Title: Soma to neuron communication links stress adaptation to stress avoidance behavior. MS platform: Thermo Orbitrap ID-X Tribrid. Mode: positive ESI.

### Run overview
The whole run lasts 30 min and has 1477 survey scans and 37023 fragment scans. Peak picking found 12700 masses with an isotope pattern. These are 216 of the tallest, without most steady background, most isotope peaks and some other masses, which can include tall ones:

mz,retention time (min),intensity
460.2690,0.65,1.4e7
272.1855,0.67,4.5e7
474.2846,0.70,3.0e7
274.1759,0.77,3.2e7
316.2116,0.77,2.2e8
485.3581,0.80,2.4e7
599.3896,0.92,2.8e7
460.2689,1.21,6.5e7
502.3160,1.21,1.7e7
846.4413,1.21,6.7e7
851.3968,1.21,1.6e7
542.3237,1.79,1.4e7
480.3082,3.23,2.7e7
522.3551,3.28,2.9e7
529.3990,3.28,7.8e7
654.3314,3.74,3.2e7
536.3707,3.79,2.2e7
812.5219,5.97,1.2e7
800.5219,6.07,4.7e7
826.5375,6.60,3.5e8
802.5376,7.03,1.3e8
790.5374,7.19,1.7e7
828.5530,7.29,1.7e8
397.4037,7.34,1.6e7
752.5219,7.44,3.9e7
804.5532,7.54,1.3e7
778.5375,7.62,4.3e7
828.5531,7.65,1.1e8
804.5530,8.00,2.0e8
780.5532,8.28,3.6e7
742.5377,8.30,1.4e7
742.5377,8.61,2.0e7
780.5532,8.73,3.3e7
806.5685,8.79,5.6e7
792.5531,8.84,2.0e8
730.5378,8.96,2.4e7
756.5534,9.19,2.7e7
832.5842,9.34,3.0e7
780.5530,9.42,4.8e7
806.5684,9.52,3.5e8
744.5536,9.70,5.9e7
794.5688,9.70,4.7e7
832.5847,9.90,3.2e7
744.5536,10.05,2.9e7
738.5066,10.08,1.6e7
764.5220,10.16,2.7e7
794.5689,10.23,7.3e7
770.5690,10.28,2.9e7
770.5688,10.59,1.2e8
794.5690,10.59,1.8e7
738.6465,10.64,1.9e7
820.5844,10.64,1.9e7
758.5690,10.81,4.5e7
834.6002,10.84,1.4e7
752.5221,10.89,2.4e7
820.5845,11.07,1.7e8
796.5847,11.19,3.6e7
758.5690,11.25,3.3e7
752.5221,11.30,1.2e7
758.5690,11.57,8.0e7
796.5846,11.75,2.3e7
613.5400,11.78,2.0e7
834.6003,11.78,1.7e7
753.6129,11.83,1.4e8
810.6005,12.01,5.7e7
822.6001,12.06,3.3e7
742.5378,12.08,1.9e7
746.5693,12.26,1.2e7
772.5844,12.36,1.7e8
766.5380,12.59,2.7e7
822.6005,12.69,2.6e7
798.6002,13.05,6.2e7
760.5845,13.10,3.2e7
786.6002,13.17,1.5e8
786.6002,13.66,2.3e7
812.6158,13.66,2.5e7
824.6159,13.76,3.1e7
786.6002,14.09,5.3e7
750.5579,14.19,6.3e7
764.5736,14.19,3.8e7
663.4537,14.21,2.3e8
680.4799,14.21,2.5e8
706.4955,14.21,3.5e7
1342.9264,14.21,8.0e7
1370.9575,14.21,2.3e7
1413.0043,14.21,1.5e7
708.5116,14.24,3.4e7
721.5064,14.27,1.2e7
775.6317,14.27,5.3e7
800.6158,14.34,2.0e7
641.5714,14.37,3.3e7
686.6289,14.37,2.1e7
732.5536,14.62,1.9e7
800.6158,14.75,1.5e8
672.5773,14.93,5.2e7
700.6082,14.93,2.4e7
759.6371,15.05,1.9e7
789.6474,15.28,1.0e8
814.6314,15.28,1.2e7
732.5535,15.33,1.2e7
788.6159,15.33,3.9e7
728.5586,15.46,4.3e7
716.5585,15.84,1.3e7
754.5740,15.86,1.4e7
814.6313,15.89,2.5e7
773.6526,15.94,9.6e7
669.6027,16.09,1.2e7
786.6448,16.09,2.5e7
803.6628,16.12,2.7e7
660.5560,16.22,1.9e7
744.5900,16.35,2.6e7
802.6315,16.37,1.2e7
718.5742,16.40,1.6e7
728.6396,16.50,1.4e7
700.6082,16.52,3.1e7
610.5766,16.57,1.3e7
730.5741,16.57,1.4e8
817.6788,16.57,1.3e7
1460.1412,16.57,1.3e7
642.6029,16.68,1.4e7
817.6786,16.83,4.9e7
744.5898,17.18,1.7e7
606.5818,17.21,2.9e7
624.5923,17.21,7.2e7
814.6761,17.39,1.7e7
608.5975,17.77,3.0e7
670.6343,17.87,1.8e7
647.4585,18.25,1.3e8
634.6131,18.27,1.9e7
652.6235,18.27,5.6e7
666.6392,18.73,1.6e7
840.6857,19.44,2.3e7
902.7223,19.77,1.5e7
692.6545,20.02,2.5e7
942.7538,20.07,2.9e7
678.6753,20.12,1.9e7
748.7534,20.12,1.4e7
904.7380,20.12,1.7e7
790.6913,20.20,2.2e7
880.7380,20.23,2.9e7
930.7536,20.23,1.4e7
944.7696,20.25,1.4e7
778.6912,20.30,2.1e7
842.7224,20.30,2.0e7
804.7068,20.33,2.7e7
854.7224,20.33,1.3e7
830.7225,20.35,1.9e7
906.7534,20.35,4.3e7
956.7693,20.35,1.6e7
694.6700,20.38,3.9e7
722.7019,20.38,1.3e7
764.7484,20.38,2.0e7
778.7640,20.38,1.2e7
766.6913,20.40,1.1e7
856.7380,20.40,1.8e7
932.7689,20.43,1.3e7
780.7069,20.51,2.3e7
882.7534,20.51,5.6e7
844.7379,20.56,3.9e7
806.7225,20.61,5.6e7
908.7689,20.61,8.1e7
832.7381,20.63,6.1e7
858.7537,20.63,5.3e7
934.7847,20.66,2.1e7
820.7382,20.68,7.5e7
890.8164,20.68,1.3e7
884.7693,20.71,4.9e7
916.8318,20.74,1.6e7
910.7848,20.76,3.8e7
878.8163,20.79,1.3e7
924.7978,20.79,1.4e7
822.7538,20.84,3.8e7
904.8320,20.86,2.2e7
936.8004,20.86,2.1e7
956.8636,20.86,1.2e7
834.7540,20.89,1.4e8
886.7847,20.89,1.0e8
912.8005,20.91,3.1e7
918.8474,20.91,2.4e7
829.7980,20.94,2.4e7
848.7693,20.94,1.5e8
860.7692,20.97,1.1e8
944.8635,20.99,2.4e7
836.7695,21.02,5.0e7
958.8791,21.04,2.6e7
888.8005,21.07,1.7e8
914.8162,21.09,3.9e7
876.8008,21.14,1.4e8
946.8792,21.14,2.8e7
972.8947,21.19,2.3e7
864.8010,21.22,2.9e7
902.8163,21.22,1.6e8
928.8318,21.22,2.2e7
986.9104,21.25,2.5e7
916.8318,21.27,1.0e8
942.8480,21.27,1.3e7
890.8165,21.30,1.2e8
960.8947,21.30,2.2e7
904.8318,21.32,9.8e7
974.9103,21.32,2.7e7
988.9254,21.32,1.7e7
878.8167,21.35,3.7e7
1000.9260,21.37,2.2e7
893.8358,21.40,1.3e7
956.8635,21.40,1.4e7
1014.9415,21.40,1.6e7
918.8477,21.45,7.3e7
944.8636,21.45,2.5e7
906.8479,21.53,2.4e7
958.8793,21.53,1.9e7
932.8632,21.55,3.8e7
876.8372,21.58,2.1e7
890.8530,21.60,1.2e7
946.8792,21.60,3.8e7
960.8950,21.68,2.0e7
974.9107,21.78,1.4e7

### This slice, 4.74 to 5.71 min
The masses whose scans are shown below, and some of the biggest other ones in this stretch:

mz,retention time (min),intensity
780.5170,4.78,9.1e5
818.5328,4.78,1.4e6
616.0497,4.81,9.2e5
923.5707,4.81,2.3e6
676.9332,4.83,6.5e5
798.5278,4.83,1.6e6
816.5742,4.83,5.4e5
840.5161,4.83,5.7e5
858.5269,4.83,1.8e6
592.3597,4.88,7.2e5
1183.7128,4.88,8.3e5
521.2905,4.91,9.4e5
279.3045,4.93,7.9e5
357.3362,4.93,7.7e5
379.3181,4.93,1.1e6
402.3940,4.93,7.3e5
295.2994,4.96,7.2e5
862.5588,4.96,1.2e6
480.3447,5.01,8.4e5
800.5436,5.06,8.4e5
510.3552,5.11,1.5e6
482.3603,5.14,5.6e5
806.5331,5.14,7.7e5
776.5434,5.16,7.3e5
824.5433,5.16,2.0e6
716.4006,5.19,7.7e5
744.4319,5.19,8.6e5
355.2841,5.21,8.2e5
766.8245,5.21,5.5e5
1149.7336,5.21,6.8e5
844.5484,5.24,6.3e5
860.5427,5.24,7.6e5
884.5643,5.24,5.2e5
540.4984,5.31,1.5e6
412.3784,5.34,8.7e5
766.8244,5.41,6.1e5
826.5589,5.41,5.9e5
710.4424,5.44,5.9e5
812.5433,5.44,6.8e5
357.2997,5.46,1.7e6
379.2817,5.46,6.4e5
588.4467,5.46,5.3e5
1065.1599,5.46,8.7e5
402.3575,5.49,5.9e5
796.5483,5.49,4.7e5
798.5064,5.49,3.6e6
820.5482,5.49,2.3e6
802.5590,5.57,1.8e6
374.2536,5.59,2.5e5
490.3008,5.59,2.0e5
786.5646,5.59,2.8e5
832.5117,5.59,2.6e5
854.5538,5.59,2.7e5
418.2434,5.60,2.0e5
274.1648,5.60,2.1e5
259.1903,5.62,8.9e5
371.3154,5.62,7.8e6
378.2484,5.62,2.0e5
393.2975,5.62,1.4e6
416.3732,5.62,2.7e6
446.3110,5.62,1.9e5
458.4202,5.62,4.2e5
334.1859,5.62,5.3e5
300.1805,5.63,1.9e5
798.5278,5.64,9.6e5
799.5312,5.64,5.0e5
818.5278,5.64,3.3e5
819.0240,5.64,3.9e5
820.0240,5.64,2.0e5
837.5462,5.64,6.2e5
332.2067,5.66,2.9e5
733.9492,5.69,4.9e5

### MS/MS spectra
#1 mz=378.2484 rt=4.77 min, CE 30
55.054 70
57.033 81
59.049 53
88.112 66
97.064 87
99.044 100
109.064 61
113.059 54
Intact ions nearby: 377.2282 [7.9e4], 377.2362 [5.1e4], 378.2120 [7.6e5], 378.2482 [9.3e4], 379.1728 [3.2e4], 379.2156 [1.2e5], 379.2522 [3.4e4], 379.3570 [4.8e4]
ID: Ion formula probably C18H36NO7+. Estimated probability 0.85. The spectrum may be mixed.
Fragment ions: m/z 113.059 C6H9O2+; m/z 109.064 C7H9O+; m/z 99.044 C5H7O2+; m/z 97.064 C6H9O+; m/z 88.112 C5H14N+; m/z 59.049 C3H7O+; m/z 57.033 C3H5O+; m/z 55.054 C4H7+

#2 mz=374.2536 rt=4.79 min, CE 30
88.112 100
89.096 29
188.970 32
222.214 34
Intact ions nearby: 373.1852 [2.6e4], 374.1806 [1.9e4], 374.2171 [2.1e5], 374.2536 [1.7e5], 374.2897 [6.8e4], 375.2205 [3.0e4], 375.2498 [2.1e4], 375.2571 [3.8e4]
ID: Ion formula probably C19H36NO6+. A better scan would help confirm this. Estimated probability 0.87. The spectrum may be mixed.
Fragment ions: m/z 89.096 C5H13O+; m/z 88.112 C5H14N+

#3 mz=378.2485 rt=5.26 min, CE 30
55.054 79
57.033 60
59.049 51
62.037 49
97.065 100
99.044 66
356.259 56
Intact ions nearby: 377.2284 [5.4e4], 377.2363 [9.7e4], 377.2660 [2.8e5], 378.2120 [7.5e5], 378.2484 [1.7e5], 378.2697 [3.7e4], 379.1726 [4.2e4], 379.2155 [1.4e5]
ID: The ion is C18H36NO7+. Estimated probability 0.97.
Fragment ions: m/z 99.044 C5H7O2+; m/z 97.065 C6H9O+; m/z 59.049 C3H7O+; m/z 57.033 C3H5O+; m/z 55.054 C4H7+

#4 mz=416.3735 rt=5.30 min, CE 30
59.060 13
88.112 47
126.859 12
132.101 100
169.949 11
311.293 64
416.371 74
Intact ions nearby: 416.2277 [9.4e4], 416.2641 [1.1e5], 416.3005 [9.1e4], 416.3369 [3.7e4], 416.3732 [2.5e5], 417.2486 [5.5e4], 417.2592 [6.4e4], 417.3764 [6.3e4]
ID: The ion is C24H50NO4+. Estimated probability 0.92.
Fragment ions: m/z 416.371 precursor; m/z 311.293 C20H39O2+ (C4H11NO2 lost); m/z 132.101 C6H14NO2+; m/z 88.112 C5H14N+

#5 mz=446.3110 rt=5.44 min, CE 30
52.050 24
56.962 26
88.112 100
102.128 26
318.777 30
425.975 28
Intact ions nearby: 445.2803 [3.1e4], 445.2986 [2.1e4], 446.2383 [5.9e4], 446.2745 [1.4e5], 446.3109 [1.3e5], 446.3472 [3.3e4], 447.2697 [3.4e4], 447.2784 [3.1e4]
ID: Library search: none. Formula: undetermined. Fragments with one fitting formula: 102.128 C6H16N+, 88.112 C5H14N+. The spectrum may be mixed.

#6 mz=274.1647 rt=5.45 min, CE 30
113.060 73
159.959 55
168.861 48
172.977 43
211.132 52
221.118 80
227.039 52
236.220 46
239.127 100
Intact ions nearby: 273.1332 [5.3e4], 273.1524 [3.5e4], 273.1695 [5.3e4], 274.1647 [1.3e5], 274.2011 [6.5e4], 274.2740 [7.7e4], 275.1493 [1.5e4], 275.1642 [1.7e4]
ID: The ion is C13H24NO5+. A better scan would help confirm this. The spectrum may be mixed.

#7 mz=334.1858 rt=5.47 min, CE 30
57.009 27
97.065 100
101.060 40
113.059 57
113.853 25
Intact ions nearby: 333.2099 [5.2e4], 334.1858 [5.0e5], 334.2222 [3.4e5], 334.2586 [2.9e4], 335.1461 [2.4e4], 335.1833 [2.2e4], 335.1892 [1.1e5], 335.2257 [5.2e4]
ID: Ion formula probably C15H28NO7+. A better scan would help confirm this. Estimated probability 0.88.
Fragment ions: m/z 113.059 C6H9O2+; m/z 101.060 C5H9O2+; m/z 97.065 C6H9O+

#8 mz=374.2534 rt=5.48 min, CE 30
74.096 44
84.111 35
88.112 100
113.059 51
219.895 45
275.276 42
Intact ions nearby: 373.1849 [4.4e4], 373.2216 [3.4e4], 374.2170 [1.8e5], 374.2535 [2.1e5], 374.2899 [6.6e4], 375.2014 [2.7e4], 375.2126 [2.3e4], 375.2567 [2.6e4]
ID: Ion formula probably C19H36NO6+. Estimated probability 0.90. The spectrum may be mixed.
Fragment ions: m/z 113.059 C6H9O2+; m/z 88.112 C5H14N+; m/z 74.096 C4H12N+

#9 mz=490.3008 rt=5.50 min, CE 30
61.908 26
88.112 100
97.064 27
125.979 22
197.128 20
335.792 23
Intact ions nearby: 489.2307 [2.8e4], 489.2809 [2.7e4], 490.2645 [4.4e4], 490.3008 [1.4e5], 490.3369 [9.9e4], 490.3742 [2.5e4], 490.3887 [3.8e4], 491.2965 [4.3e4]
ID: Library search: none. Formula: undetermined. Fragments with one fitting formula: 97.064 C6H9O+, 88.112 C5H14N+. The spectrum may be mixed.

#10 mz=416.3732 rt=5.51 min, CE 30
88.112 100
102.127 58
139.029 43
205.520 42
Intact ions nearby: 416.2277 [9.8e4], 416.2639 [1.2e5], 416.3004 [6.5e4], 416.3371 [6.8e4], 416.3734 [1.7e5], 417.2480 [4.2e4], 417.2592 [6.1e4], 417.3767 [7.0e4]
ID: Ion formula probably C24H50NO4+. A better scan would help confirm this. Estimated probability 0.88. The spectrum may be mixed.
Fragment ions: m/z 102.127 C6H16N+; m/z 88.112 C5H14N+

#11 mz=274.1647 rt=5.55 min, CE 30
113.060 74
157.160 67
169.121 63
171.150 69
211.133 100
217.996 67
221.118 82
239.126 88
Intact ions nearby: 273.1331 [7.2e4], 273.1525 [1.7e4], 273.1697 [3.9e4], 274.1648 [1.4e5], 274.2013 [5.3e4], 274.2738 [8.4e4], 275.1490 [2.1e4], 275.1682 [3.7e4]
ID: Ion formula probably C13H24NO5+. A better scan would help confirm this. The spectrum may be mixed.

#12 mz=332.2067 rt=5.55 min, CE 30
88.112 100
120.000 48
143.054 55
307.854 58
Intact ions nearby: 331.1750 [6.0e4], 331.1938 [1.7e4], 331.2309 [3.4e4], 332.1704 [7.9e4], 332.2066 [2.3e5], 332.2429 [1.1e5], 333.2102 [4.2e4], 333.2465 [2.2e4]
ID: Ion formula probably C16H30NO6+. A better scan would help confirm this.

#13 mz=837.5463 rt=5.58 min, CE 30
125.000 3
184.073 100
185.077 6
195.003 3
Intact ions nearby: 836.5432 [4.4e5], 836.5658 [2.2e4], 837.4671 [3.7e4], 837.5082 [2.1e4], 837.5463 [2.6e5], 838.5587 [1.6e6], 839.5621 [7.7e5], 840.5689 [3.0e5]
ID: A weak lead: PC 38:7;O2, C46H78NO10P, [M+H]+. The selected precursor is its M+1 isotope peak. Estimated probability 0.67.

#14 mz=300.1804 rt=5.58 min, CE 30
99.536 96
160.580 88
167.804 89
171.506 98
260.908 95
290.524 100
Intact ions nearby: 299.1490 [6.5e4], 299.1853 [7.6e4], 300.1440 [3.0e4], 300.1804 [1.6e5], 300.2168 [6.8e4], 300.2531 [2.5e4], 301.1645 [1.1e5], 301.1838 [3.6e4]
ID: Ion formula probably C15H26NO5+. This ion alone may not settle the call. Much of the strong signal is not assigned to this ion.

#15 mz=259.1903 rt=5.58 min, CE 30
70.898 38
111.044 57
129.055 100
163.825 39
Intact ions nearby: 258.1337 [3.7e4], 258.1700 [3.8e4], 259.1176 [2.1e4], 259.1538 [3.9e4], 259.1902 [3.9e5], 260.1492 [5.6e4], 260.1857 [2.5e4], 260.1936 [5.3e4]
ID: Tentatively dibutyladipate, CCCCOC(=O)CCCCC(=O)OCCCC or a related isomer (C14H26O4, [M+H]+). Estimated probability 0.64.
Chance of each structure for C14H26O4 [M+H]+: dibutyladipate, CCCCOC(=O)CCCCC(=O)OCCCC: 0.32; Diisobutyl adipate, CC(C)COC(=O)CCCCC(=O)OCC(C)C: 0.06; something else: 0.62
Fragment ions: m/z 129.055 C6H9O3+ (C8H18O lost); m/z 111.044 C6H7O2+

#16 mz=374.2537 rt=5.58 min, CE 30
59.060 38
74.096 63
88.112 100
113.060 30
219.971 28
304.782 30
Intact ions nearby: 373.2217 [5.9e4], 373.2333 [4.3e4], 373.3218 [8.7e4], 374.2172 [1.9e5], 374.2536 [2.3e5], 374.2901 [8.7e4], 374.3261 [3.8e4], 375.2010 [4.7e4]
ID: Ion formula probably C19H36NO6+. A better scan would help confirm this. Estimated probability 0.88. The spectrum may be mixed.
Fragment ions: m/z 113.060 C6H9O2+; m/z 88.112 C5H14N+; m/z 74.096 C4H12N+

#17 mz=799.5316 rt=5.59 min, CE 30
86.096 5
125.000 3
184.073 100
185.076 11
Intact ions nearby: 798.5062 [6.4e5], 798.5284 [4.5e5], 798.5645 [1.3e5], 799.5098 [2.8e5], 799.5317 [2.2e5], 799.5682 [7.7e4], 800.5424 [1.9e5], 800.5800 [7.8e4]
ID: Ion formula probably C43H77NO10P+. The selected precursor is its M+1 isotope peak. Estimated probability 0.86. The spectrum may be mixed.

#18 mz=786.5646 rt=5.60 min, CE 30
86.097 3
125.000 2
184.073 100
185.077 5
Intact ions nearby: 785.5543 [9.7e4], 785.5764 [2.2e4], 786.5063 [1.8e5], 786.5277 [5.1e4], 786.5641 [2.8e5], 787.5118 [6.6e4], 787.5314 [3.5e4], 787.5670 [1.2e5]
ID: Ion formula probably C43H81NO9P+.
Fragment ions: m/z 184.073 C5H15NO4P+

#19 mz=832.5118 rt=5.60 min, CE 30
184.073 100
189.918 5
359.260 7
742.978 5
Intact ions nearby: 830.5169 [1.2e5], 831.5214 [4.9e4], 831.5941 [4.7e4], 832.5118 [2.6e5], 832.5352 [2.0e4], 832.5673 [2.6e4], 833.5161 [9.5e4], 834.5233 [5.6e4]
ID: Ion formula probably C46H75NO10P+. Estimated probability 0.72. Class: Glycerophospholipids.
Fragment ions: m/z 184.073 C5H15NO4P+

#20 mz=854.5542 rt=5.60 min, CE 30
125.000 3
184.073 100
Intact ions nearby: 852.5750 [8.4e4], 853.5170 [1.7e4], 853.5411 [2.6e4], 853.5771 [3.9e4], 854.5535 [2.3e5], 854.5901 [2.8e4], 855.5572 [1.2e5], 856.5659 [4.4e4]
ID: Ion formula probably C46H81NO11P+. Estimated probability 0.72.
Fragment ions: m/z 184.073 C5H15NO4P+

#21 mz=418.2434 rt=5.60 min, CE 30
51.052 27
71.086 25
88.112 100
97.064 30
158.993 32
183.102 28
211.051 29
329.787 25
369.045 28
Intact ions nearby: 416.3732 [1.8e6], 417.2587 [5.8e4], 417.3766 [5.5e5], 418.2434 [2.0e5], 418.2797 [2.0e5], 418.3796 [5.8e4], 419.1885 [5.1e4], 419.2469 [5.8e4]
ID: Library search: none. Formula: undetermined. Fragments with one fitting formula: 97.064 C6H9O+, 88.112 C5H14N+, 71.086 C5H11+. The spectrum may be mixed.

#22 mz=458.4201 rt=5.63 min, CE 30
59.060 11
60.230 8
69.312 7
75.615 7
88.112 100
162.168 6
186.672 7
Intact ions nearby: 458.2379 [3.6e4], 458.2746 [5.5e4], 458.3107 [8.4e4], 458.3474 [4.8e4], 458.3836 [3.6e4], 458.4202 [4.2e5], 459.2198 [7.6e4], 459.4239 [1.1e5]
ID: Ion formula probably C27H56NO4+. A better scan would help confirm this. Estimated probability 0.71.
Fragment ions: m/z 88.112 C5H14N+

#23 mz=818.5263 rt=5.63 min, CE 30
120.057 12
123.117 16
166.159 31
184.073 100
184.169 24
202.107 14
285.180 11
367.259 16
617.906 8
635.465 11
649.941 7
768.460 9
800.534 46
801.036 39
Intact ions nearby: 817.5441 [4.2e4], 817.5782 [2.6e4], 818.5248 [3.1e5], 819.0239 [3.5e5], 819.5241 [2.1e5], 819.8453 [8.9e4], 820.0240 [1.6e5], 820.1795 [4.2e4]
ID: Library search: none. Formula: undetermined. Fragments with one fitting formula: 166.159 C11H20N+, 123.117 C9H15+. The spectrum may be mixed.

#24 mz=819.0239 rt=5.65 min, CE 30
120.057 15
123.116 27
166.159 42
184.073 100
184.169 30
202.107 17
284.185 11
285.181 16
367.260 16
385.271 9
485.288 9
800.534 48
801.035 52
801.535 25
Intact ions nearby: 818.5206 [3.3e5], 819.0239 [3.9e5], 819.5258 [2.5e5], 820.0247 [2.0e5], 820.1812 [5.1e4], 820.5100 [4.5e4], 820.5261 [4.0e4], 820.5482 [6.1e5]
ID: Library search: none. Formula: undetermined. Fragments with one fitting formula: 166.159 C11H20N+, 123.116 C9H15+. The spectrum may be mixed.

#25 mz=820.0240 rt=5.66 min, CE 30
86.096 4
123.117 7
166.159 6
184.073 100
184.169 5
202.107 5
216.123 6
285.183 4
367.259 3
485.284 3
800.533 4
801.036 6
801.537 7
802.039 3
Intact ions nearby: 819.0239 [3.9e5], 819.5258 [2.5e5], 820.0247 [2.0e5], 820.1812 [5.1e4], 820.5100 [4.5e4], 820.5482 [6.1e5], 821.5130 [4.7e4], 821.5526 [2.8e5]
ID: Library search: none. Formula: undetermined. Fragments with one fitting formula: 166.159 C11H20N+, 123.117 C9H15+. The spectrum may be mixed.

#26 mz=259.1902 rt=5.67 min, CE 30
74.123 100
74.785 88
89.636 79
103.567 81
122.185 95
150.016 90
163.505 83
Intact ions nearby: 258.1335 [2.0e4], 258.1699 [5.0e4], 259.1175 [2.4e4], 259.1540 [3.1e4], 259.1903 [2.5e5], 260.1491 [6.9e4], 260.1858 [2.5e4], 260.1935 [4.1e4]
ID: The ion is C14H27O4+. A better scan would help confirm this. Much of the strong signal is not assigned to this ion.

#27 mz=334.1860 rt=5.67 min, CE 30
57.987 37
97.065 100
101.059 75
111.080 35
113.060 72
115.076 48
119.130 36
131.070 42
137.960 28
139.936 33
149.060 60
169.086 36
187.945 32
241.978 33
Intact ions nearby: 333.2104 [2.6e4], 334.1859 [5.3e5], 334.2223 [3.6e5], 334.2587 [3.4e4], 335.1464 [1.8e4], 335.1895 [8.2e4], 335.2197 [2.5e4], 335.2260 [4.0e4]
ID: C15H28NO7+; most likely C15H24O7 as [M+NH4]+. No structure assigned. Estimated probability 0.75.
Fragment ions: m/z 169.086 C9H13O3+ (C6H15NO4 lost); m/z 149.060 C9H9O2+; m/z 131.070 C6H11O3+; m/z 115.076 C6H11O2+; m/z 113.060 C6H9O2+; m/z 111.080 C7H11O+; m/z 101.059 C5H9O2+; m/z 97.065 C6H9O+

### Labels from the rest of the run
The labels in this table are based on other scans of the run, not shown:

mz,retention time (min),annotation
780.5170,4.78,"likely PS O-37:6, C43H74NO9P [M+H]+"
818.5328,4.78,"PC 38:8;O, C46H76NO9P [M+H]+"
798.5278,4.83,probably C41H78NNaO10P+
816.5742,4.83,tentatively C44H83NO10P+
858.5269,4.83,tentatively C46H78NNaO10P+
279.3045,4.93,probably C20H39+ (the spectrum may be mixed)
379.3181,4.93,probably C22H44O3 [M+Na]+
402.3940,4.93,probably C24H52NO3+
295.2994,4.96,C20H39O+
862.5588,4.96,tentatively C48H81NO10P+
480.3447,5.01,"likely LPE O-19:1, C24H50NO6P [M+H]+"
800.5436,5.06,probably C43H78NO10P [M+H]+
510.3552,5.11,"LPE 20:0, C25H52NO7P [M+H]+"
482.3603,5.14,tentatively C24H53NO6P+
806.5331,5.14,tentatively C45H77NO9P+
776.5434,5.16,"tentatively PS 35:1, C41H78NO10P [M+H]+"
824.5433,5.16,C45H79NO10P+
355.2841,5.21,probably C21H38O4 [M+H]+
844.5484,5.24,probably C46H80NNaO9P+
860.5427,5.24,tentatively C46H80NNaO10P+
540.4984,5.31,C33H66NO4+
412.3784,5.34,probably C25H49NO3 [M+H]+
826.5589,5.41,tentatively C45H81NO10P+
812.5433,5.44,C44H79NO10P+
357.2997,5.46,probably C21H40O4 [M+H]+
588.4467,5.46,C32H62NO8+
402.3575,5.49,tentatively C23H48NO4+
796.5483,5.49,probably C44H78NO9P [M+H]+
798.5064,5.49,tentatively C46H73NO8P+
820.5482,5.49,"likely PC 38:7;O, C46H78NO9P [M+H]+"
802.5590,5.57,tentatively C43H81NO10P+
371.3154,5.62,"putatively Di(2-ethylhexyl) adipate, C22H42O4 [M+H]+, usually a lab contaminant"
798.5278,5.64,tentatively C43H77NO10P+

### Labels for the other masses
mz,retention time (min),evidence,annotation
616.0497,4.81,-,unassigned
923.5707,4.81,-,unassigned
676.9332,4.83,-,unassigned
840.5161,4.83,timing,probably [M+Na]+ of the molecule that gives 818.5328 (PC 38:8;O)
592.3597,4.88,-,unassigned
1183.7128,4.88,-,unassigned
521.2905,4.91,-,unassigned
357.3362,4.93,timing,probably [M+H]+ of the molecule that gives 379.3181 (C22H44O3)
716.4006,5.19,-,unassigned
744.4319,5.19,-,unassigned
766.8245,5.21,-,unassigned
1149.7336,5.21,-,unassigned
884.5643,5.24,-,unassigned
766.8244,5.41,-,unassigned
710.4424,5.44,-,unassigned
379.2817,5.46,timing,probably [M+Na]+ of the molecule that gives 357.2997 (C21H40O4)
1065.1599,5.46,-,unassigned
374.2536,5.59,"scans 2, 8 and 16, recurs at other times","tentatively C19H36NO6+ (the spectrum may be mixed) (perhaps background, or a peak's tail)"
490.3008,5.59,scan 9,unassigned
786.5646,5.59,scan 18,tentatively C43H81NO9P+
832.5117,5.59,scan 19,tentatively C46H75NO10P+
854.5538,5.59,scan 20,tentatively C46H81NO11P+
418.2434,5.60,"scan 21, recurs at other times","unassigned (perhaps background, or a peak's tail)"
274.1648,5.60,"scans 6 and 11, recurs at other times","probably C13H24NO5+ (the spectrum may be mixed) (perhaps background, or a peak's tail)"
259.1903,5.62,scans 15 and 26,"tentatively dibutyladipate or an isomer, C14H26O4 [M+H]+, usually a lab contaminant"
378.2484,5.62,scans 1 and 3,tentatively C18H36NO7+ (the spectrum may be mixed)
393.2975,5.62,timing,"probably [M+Na]+ of the molecule that gives 371.3154 (putatively Di(2-ethylhexyl) adipate), usually a lab contaminant"
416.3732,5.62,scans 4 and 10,C24H50NO4+
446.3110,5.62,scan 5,unassigned
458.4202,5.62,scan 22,tentatively C27H56NO4+
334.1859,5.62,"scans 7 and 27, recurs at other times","probably C15H24O7 [M+NH4]+ (perhaps background, or a peak's tail)"
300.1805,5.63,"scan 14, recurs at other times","tentatively C15H26NO5+ (the spectrum may be mixed) (perhaps background, or a peak's tail)"
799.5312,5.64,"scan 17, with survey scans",probably an isotope peak of 798.5278
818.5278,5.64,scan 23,unassigned
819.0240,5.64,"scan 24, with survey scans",probably an isotope peak of 818.5278
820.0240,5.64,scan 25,unassigned
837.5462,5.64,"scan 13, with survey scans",probably an isotope peak of 836.5429
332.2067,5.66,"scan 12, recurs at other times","tentatively C16H30NO6+ (perhaps background, or a peak's tail)"
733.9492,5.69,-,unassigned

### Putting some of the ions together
- At 4.78 min, 2 masses probably come from one molecule, PC 38:8;O (C46H76NO9P): 818.5328 [M+H]+ and 840.5161 [M+Na]+.
- At 4.93 min, 2 masses probably come from one molecule, C22H44O3: 379.3181 [M+Na]+ and 357.3362 [M+H]+.
- At 5.46 min, 2 masses probably come from one molecule, C21H40O4: 357.2997 [M+H]+ and 379.2817 [M+Na]+.
- At 5.62 min, 2 masses probably come from one molecule, putatively Di(2-ethylhexyl) adipate (C22H42O4), usually a lab contaminant: 371.3154 [M+H]+ and 393.2975 [M+Na]+.